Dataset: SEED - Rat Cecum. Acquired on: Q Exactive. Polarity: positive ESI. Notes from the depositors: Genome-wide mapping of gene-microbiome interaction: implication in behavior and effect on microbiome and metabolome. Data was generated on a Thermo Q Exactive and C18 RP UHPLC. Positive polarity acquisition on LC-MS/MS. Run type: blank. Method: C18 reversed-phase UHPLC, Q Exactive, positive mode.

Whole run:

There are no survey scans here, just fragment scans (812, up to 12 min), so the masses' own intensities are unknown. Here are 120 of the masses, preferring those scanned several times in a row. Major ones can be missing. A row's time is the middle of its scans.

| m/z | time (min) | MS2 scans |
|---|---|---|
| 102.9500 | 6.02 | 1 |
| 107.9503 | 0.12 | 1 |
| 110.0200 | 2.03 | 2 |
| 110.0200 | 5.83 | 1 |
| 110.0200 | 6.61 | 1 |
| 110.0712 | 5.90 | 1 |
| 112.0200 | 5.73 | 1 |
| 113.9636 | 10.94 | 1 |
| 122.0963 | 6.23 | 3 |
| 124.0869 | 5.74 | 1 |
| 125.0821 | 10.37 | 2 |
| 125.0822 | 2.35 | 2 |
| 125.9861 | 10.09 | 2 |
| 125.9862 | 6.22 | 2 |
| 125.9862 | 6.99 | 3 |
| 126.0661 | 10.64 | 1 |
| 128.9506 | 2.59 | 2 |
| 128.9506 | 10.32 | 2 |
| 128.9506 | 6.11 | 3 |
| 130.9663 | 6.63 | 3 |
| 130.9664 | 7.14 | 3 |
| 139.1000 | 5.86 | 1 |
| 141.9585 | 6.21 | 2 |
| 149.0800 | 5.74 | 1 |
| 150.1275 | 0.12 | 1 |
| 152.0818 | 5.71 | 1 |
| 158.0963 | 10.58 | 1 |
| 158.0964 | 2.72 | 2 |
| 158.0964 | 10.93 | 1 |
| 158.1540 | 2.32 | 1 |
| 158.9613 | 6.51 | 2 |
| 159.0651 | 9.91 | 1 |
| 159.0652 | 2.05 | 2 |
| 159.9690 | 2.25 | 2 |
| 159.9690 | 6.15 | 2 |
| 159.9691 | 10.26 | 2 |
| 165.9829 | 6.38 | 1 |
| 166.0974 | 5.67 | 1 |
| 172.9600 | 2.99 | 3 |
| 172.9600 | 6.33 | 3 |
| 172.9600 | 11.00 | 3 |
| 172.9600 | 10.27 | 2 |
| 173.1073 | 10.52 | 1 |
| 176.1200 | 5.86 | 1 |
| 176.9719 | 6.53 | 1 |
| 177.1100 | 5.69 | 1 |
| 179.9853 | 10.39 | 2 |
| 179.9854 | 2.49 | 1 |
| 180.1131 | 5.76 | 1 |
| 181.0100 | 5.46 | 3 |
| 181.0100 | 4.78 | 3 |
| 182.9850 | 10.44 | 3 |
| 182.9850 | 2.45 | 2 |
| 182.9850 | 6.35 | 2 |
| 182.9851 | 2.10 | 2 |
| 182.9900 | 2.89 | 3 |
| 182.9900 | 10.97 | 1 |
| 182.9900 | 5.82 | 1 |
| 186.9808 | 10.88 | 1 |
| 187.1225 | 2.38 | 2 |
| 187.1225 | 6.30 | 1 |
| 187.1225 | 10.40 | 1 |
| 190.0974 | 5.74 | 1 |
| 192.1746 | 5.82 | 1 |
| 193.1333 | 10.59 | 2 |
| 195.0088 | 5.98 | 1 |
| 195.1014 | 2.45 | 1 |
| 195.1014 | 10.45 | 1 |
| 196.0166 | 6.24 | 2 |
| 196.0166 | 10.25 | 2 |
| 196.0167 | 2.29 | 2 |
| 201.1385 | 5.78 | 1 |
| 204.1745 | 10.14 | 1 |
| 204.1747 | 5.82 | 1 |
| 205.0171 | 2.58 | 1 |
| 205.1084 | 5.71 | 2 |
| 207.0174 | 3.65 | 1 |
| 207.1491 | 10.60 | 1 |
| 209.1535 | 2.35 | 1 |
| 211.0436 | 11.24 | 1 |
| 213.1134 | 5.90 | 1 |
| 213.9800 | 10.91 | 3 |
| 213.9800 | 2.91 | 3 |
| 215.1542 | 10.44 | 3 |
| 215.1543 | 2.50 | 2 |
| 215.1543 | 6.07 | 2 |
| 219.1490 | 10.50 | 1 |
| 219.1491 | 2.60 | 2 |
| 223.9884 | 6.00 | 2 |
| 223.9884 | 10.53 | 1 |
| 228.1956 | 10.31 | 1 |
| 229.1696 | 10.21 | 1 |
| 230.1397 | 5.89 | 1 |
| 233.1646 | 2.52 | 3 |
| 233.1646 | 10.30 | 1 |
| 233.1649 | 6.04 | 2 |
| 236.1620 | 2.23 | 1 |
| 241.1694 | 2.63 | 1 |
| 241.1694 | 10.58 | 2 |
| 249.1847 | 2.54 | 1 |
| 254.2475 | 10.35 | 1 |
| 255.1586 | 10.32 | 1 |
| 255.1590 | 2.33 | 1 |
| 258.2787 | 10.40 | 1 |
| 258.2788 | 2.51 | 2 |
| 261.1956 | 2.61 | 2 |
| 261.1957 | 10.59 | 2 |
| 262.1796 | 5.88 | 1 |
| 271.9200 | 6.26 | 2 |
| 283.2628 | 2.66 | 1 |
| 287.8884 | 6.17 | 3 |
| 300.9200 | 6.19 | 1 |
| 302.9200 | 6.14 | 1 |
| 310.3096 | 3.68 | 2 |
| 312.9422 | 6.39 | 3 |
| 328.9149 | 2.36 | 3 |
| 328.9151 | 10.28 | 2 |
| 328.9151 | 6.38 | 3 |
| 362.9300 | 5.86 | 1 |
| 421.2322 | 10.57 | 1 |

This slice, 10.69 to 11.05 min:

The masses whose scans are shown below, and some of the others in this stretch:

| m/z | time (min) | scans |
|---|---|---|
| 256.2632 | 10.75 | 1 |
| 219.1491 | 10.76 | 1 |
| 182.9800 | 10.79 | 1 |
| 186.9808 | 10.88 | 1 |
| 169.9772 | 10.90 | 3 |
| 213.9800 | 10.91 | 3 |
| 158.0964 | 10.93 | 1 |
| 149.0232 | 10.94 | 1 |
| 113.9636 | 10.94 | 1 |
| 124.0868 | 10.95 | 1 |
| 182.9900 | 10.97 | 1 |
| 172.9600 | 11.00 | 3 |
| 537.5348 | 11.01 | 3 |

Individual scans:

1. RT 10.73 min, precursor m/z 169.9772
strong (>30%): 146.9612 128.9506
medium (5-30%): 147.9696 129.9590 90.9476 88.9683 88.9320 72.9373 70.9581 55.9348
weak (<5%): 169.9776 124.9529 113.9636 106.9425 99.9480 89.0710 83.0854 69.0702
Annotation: Reads as inorganic or metal-containing ion.

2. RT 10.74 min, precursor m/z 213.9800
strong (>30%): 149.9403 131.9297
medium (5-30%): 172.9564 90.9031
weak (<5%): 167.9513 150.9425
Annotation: Reads as inorganic or metal-containing ion.

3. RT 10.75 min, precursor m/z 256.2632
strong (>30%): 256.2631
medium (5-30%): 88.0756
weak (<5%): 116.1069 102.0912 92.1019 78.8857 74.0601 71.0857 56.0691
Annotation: [M+H]+ of C16H33NO; probably Palmitamide, CCCCCCCCCCCCCCCC(N)=O or a near isomer.
Peak assignments: 256.2631: precursor | 116.1069: C6H14NO+ | 102.0912: C5H12NO+ | 88.0756: C4H10NO+ | 74.0601: C3H8NO+ | 71.0857: C5H11+

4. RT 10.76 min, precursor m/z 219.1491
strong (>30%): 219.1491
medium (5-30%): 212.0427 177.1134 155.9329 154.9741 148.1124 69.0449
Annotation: The ion is C13H19N2O+. A better scan would help confirm this.

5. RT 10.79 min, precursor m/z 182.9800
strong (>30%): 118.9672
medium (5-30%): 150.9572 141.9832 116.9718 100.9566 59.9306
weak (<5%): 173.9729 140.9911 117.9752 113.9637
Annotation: Reads as inorganic or metal-containing ion.

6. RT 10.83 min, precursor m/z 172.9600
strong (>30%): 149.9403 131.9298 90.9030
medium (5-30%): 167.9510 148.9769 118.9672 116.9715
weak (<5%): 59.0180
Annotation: Reads as inorganic or metal-containing ion.

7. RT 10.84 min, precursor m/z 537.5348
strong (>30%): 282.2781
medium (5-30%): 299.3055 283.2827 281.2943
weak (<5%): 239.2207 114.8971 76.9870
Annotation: [M+H]+ of C34H68N2O2; a weak lead is N-[2-(hexadecanoylamino)ethyl]hexadecanamide, CCCCCCCCCCCCCCCC(=O)NCCNC(=O)CCCCCCCCCCCCCCC or something close to it. Class: Fatty Acyls.
Peak assignments: 299.3055: C18H39N2O+ | 282.2781: C18H36NO+ | 281.2943: C18H37N2+
Candidates for C34H68N2O2 [M+H]+, with the chance of each: N-[2-(hexadecanoylamino)ethyl]hexadecanamide, CCCCCCCCCCCCCCCC(=O)NCCNC(=O)CCCCCCCCCCCCCCC, p=0.40 | not listed, p=0.60

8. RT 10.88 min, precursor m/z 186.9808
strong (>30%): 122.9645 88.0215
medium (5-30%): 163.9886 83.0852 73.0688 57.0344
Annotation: Reads as inorganic or metal-containing ion. A better scan would help confirm this.

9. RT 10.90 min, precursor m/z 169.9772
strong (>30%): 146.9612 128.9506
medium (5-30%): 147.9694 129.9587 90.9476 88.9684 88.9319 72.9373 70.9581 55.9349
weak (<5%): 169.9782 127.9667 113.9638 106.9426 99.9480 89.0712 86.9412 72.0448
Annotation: Reads as inorganic or metal-containing ion.

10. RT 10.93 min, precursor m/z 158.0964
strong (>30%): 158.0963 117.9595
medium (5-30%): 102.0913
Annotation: Reads as inorganic or metal-containing ion. A better scan would help confirm this.

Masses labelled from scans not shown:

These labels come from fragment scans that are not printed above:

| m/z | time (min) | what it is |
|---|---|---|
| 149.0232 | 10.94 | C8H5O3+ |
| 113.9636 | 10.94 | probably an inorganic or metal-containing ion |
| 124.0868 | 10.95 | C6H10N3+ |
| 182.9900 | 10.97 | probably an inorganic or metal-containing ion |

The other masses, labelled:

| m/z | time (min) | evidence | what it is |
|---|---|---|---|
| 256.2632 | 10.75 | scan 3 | likely Palmitamide or an isomer, C16H33NO [M+H]+, usually a lab contaminant |
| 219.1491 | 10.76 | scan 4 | probably C13H19N2O+ |
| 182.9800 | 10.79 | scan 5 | probably an inorganic or metal-containing ion |
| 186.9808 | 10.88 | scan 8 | probably an inorganic or metal-containing ion |
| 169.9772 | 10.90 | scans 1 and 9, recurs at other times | probably an inorganic or metal-containing ion (perhaps background, or a peak's tail) |
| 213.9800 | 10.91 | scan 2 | probably an inorganic or metal-containing ion |
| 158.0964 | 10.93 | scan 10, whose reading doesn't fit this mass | unknown |
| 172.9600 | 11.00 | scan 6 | probably an inorganic or metal-containing ion |
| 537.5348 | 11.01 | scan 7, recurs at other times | tentatively N-[2-(hexadecanoylamino)ethyl]hexadecanamide or an isomer, C34H68N2O2 [M+H]+, usually a lab contaminant (perhaps background, or a peak's tail) |